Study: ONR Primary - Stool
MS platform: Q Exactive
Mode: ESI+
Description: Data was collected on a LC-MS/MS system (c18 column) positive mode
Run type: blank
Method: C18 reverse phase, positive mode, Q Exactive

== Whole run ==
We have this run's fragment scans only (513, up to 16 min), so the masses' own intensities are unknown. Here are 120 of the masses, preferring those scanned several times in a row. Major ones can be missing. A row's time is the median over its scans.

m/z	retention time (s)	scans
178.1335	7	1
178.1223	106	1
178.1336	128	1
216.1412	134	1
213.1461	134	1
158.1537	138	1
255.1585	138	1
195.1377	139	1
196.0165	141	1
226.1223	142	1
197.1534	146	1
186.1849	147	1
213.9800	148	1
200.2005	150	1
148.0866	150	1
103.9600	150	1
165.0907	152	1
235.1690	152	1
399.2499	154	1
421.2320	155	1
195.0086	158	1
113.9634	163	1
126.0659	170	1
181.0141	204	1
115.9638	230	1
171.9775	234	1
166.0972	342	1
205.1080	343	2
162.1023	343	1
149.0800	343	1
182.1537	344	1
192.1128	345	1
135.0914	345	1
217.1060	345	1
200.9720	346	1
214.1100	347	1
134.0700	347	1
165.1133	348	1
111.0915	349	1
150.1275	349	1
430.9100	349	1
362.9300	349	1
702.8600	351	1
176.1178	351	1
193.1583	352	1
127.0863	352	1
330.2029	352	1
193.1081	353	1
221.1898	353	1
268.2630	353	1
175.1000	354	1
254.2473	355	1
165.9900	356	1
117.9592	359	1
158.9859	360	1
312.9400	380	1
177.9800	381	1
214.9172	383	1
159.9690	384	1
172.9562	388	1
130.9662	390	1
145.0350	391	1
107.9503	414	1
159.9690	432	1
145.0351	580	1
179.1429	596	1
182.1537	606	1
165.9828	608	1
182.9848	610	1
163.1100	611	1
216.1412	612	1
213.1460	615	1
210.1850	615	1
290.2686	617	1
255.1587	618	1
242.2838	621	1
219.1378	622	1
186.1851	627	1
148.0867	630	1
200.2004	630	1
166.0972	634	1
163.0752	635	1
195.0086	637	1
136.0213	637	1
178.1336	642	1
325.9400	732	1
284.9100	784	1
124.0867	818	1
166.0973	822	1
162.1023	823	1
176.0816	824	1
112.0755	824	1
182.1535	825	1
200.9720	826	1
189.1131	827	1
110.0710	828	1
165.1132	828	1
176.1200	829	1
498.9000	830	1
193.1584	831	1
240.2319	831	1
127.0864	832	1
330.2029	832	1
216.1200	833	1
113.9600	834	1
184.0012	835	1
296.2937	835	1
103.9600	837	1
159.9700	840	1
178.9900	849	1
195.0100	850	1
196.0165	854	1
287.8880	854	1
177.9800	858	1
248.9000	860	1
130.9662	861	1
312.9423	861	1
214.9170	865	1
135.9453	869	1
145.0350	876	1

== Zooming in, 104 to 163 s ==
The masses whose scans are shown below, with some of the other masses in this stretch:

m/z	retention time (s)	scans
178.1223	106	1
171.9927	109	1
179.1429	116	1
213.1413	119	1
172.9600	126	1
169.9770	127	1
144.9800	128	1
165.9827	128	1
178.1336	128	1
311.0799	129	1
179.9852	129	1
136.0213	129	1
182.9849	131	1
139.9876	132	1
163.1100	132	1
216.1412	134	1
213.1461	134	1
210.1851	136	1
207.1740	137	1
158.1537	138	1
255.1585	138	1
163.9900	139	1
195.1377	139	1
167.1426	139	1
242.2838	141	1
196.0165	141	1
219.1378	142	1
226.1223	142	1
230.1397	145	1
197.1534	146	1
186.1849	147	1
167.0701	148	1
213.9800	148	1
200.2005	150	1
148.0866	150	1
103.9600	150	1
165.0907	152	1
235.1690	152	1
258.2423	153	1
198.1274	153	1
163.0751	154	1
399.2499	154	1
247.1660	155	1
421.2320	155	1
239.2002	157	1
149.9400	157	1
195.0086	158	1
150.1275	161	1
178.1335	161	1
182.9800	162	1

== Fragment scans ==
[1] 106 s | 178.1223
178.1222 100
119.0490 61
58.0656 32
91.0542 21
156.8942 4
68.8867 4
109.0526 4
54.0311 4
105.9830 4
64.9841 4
Composition C11H16NO+; not identified further.
Structure candidates for C11H16NO [M]+, most likely first:
(3-formylphenyl)methyl-trimethylazanium, C[N+](C)(C)Cc1cccc(C=O)c1 (17%)
(2-formylphenyl)methyl-trimethylazanium, C[N+](C)(C)Cc1ccccc1C=O (17%)
trimethyl(phenacyl)azanium, C[N+](C)(C)CC(=O)c1ccccc1 (16%)
(4-formylphenyl)methyl-trimethylazanium, C[N+](C)(C)Cc1ccc(C=O)cc1 (4%)
other (46%)
Peak formulas, by exact mass:
58.0656 = C3H8N+ (C8H8O lost)
91.0542 = C7H7+ (C4H9NO lost)
119.0490 = C8H7O+ (C3H9N lost)
178.1222 = precursor

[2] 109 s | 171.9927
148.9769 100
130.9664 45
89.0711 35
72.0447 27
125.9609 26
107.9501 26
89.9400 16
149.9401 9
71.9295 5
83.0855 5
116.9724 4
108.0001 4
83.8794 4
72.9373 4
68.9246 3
Likely inorganic or metal-containing ion.

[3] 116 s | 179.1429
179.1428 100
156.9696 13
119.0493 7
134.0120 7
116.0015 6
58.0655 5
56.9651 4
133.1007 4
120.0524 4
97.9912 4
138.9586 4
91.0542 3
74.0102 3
Tentative composition C12H19O+. A better scan would help confirm this.

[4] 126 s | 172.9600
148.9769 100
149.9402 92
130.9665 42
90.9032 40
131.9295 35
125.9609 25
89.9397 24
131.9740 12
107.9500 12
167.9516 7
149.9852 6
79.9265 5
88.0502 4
Likely inorganic or metal-containing ion.

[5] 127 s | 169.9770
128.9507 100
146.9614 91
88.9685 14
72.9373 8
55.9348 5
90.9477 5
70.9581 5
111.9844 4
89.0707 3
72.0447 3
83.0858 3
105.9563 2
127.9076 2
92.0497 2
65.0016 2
Likely inorganic or metal-containing ion.

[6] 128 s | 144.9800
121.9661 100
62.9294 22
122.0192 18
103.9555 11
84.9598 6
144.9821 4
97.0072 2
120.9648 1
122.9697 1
Likely inorganic or metal-containing ion.

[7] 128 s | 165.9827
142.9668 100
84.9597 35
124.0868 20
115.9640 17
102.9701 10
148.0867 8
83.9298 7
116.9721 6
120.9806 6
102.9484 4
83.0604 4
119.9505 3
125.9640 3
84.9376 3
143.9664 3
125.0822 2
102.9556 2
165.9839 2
Likely inorganic or metal-containing ion.

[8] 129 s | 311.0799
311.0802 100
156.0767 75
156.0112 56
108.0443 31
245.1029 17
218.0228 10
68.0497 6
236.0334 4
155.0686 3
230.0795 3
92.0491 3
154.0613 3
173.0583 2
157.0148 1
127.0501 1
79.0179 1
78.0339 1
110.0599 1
[M+H]+, C12H14N4O4S, COc1cc(NS(=O)(=O)c2ccc(N)cc2)nc(OC)n1, Sulfadimethoxine [level 2]. Class: Benzenoids > Benzene and substituted derivatives.
Peak formulas, by exact mass:
92.0491 = C6H6N+ (piece *c1ccc(N)cc1)
108.0443 = C6H6NO+
110.0599 = C6H8NO+
127.0501 = C5H7N2O2+ (C7H8N2O2S lost)
154.0613 = C6H8N3O2+ (piece *Nc1cc(OC)nc(OC)n1)
156.0112 = C6H6NO2S+ (piece *S(=O)(=O)c1ccc(N)cc1)
156.0767 = C6H10N3O2+ (piece *Nc1cc(OC)nc(OC)n1)
218.0228 = C6H8N3O4S+ (piece *S(=O)(=O)Nc1cc(OC)nc(OC)n1)
245.1029 = C12H13N4O2+ (H2O2S lost)
311.0802 = precursor

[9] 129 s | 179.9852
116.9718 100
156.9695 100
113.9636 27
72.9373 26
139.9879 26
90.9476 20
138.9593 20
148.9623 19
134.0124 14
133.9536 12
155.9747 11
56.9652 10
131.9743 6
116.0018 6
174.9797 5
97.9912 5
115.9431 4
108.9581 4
Likely iron adduct ion: FeC5H6N3O+.

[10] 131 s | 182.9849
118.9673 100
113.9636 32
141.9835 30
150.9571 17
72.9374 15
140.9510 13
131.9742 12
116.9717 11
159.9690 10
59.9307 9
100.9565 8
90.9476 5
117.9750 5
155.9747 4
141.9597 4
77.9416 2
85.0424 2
Likely inorganic or metal-containing ion.

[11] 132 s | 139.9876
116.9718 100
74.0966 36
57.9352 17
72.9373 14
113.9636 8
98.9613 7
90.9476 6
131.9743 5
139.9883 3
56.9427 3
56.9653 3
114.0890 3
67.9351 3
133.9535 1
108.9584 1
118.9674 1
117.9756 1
Likely inorganic or metal-containing ion.

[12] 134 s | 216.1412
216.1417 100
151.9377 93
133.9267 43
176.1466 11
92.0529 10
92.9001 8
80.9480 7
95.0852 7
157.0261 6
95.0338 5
Tentative composition C11H22NOS+. A better scan would help confirm this. Much of the strong signal is not assigned to this ion.

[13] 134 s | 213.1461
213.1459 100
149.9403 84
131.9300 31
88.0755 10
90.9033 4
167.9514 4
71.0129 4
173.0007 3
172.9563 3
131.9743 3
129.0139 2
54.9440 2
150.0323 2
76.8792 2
Likely inorganic or metal-containing ion.

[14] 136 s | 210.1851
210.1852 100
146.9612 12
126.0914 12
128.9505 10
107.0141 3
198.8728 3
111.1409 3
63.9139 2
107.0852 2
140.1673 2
Not annotated.

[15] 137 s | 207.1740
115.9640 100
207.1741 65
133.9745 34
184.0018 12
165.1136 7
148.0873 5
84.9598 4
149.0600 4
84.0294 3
Tentative composition C14H23O+. The call may need more than this one scan. Much of the strong signal is not assigned to this ion.

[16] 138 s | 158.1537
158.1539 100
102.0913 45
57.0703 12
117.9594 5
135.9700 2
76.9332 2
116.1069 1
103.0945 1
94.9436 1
C9H20NO+; most likely C9H19NO as [M+H]+. No structure assigned.
Peak formulas, by exact mass:
57.0703 = C4H9+ (C5H11NO lost)
102.0913 = C5H12NO+ (C4H8 lost)
158.1539 = precursor

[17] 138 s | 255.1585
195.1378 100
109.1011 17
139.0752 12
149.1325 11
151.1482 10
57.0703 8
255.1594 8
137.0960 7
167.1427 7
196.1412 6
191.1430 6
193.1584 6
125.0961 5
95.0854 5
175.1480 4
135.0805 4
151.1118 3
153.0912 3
C14H23O4+; most likely C14H22O4 as [M+H]+. No structure assigned.
Peak formulas, by exact mass:
57.0703 = C4H9+ (C10H14O4 lost)
95.0854 = C7H11+ (C7H12O4 lost)
109.1011 = C8H13+ (C6H10O4 lost)
125.0961 = C8H13O+ (C6H10O3 lost)
137.0960 = C9H13O+ (C5H10O3 lost)
139.0752 = C8H11O2+ (C6H12O2 lost)
149.1325 = C11H17+ (C3H6O4 lost)
151.1482 = C11H19+ (C3H4O4 lost)
167.1427 = C11H19O+ (C3H4O3 lost)
175.1480 = C13H19+ (CH4O4 lost)
191.1430 = C13H19O+ (CH2O2 + H2O lost)
193.1584 = C13H21O+ (CH2O3 lost)
195.1378 = C12H19O2+ (C2H4O2 lost)
255.1594 = precursor

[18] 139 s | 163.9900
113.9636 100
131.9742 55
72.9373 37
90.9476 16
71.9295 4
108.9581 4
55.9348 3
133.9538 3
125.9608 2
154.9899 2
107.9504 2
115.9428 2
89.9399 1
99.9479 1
Likely inorganic or metal-containing ion.

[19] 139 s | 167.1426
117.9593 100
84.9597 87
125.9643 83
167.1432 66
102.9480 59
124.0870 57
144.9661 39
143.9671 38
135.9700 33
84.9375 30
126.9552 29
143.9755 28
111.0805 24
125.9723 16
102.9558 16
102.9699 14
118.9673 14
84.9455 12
Tentative composition C11H19O+. Much of the strong signal is not assigned to this ion.

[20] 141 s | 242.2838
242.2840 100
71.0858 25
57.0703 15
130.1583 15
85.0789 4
Composition C16H36N+; not identified further. Likely class: Organonitrogen compounds.
Peak formulas, by exact mass:
57.0703 = C4H9+ (C12H27N lost)
71.0858 = C5H11+ (C11H25N lost)
130.1583 = C8H20N+ (C8H16 lost)
242.2840 = precursor

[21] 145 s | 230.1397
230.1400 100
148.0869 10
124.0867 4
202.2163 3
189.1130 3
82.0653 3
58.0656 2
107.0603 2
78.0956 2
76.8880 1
Composition C12H16N5+; not identified further.
Peak formulas, by exact mass:
58.0656 = C3H8N+ (C9H8N4 lost)
82.0653 = C5H8N+ (C7H8N4 lost)
107.0603 = C6H7N2+ (C6H9N3 lost)
124.0867 = C6H10N3+ (C6H6N2 lost)
148.0869 = C8H10N3+ (C4H6N2 lost)
189.1130 = C10H13N4+ (C2H3N lost)
230.1400 = precursor

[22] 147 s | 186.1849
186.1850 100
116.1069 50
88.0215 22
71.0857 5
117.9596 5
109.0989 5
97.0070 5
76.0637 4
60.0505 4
C11H24NO+; most likely C11H23NO as [M+H]+. No structure assigned.
Structure candidates for C11H23NO [M+H]+, most likely first:
CCC(C)CNC(=O)C(C)C(C)C (in silico) (12%)
N-[(2S)-2-methylbutyl]hexanamide, CCCCCC(=O)NCC(C)CC (8%)
3-methyl-N-(2-methylbutyl)pentanamide, CCC(C)CNC(=O)CC(C)CC (8%)
N-pentylhexanamide, CCCCCNC(=O)CCCCC (7%)
other (65%)
Peak formulas, by exact mass:
71.0857 = C5H11+ (C6H13NO lost)
116.1069 = C6H14NO+ (C5H10 lost)
186.1850 = precursor

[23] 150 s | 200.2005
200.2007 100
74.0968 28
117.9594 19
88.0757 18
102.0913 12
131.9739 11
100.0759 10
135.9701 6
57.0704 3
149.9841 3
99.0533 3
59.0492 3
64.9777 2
C12H26NO+; most likely C12H25NO as [M+H]+. No structure assigned. Likely class: Fatty Acyls.
Structure candidates for C12H25NO [M+H]+, most likely first:
N,N-diethyloctanamide, CCCCCCCC(=O)N(CC)CC (9%)
Dodecanamide, CCCCCCCCCCCC(N)=O (7%)
other (84%)
Peak formulas, by exact mass:
57.0704 = C4H9+ (C8H17NO lost)
59.0492 = C3H7O+ (C9H19N lost)
74.0968 = C4H12N+ (C8H14O lost)
88.0757 = C4H10NO+ (C8H16 lost)
100.0759 = C5H10NO+ (C7H16 lost)
102.0913 = C5H12NO+ (C7H14 lost)
200.2007 = precursor

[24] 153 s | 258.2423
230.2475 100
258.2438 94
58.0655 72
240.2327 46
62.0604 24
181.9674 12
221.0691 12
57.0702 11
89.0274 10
C15H32NO2+; most likely C15H31NO2 as [M+H]+. No structure assigned.
Structure candidates for C15H31NO2 [M+H]+, most likely first:
CCCCCCCCCCCCN(C=O)CCO (in silico) (20%)
other (80%)
Peak formulas, by exact mass:
57.0702 = C4H9+
58.0655 = C3H8N+
62.0604 = C2H8NO+ (C13H24O lost)
230.2475 = C14H32NO+ (CO lost)
240.2327 = C15H30NO+ (H2O lost)
258.2438 = precursor

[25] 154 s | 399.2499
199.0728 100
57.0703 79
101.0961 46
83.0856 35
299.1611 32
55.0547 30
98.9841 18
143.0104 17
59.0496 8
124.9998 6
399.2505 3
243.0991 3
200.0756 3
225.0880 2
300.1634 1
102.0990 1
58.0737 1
Tentatively Tri(butoxyethyl)phosphate, CCCCOCCOP(=O)(OCCOCCCC)OCCOCCCC (C18H39O7P, [M+H]+). Likely class: Organic phosphoric acids and derivatives.
Structure candidates for C18H39O7P [M+H]+, most likely first:
Tri(butoxyethyl)phosphate, CCCCOCCOP(=O)(OCCOCCCC)OCCOCCCC (52%)
other (48%)
Peak formulas, by exact mass:
55.0547 = C4H7+
57.0703 = C4H9+
59.0496 = C3H7O+
83.0856 = C6H11+
98.9841 = H4O4P+
101.0961 = C6H13O+
124.9998 = C2H6O4P+
143.0104 = C2H8O5P+
199.0728 = C6H16O5P+
299.1611 = C12H28O6P+ (C6H12O lost)
399.2505 = precursor

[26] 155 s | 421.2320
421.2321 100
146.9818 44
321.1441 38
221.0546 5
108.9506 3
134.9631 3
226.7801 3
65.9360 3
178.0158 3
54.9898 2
Appears at about the same time as scan 25, and together they fit one molecule, C18H39O7P, as [M+H]+ there and [M+Na]+ here. So this ion is probably C18H39NaO7P+.
Peak formulas, by exact mass:
146.9818 = C2H5NaO4P+
221.0546 = C6H15NaO5P+
321.1441 = C12H27NaO6P+ (C6H12O lost)
421.2321 = precursor

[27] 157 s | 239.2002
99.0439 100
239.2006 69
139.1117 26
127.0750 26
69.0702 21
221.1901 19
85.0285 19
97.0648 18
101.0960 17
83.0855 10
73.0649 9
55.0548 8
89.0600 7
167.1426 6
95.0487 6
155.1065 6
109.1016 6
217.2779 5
Composition C15H27O2+; not identified further.
Peak formulas, by exact mass:
55.0548 = C4H7+ (C11H20O2 lost)
69.0702 = C5H9+ (C10H18O2 lost)
73.0649 = C4H9O+ (C11H18O lost)
83.0855 = C6H11+ (C9H16O2 lost)
85.0285 = C4H5O2+ (C11H22 lost)
95.0487 = C6H7O+ (C9H20O lost)
97.0648 = C6H9O+ (C9H18O lost)
99.0439 = C5H7O2+ (C10H20 lost)
101.0960 = C6H13O+ (C9H14O lost)
109.1016 = C8H13+ (C7H14O2 lost)
127.0750 = C7H11O2+ (C8H16 lost)
139.1117 = C9H15O+ (C6H12O lost)
155.1065 = C9H15O2+ (C6H12 lost)
167.1426 = C11H19O+ (C4H8O lost)
221.1901 = C15H25O+ (H2O lost)
239.2006 = precursor

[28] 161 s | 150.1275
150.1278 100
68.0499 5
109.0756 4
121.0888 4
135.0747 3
Composition C10H16N+; not identified further. Likely class: Organonitrogen compounds.
Peak formulas, by exact mass:
68.0499 = C4H6N+ (C6H10 lost)
121.0888 = C8H11N+•
150.1278 = precursor

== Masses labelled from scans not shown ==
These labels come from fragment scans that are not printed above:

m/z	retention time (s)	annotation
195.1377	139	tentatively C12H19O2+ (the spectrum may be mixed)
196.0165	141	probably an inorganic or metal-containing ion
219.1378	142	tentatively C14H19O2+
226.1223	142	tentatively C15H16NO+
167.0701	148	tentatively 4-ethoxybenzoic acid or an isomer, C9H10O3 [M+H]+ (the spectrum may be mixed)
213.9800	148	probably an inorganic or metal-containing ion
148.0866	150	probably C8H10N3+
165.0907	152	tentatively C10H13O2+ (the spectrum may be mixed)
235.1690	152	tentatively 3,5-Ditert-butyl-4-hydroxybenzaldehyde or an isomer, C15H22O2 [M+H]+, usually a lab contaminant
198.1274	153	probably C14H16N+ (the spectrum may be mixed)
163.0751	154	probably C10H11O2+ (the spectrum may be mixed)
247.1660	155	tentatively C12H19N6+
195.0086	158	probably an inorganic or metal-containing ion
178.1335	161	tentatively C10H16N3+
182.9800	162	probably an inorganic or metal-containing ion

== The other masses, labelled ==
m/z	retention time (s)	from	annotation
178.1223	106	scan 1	C11H16NO+
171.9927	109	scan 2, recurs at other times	probably an inorganic or metal-containing ion (perhaps background, or a peak's tail)
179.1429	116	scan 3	tentatively C12H19O+
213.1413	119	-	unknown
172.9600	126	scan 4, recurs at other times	probably an inorganic or metal-containing ion (perhaps background, or a peak's tail)
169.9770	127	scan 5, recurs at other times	probably an inorganic or metal-containing ion (perhaps background, or a peak's tail)
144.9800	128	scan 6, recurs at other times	probably an inorganic or metal-containing ion (perhaps background, or a peak's tail)
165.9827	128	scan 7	probably an inorganic or metal-containing ion
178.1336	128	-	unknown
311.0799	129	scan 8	putatively Sulfadimethoxine, C12H14N4O4S [M+H]+, often an added standard
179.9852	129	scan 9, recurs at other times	probably an iron adduct ion (perhaps background, or a peak's tail)
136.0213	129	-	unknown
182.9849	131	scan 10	probably an inorganic or metal-containing ion
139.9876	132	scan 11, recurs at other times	probably an inorganic or metal-containing ion (perhaps background, or a peak's tail)
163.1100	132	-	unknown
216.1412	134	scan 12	tentatively C11H22NOS+ (the spectrum may be mixed)
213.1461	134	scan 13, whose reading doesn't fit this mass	unknown
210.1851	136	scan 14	unknown
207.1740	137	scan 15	tentatively C14H23O+ (the spectrum may be mixed)
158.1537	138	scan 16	probably C9H19NO [M+H]+
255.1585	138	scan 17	probably C14H22O4 [M+H]+
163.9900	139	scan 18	probably an inorganic or metal-containing ion
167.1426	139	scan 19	tentatively C11H19O+ (the spectrum may be mixed)
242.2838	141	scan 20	C16H36N+
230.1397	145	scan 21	C12H16N5+
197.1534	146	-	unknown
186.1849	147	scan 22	probably C11H23NO [M+H]+
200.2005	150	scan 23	probably C12H25NO [M+H]+
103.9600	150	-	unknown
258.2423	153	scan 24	probably C15H31NO2 [M+H]+
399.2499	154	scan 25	tentatively Tri(butoxyethyl)phosphate, C18H39O7P [M+H]+, usually a lab contaminant
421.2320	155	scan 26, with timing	probably [M+Na]+ of the molecule that gives 399.2499 (tentatively Tri(butoxyethyl)phosphate), usually a lab contaminant
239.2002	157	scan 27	C15H27O2+
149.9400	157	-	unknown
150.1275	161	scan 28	C10H16N+

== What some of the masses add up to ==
- At 154 s, 2 masses probably come from one molecule, tentatively Tri(butoxyethyl)phosphate (C18H39O7P), usually a lab contaminant: 399.2499 [M+H]+ and 421.2320 [M+Na]+.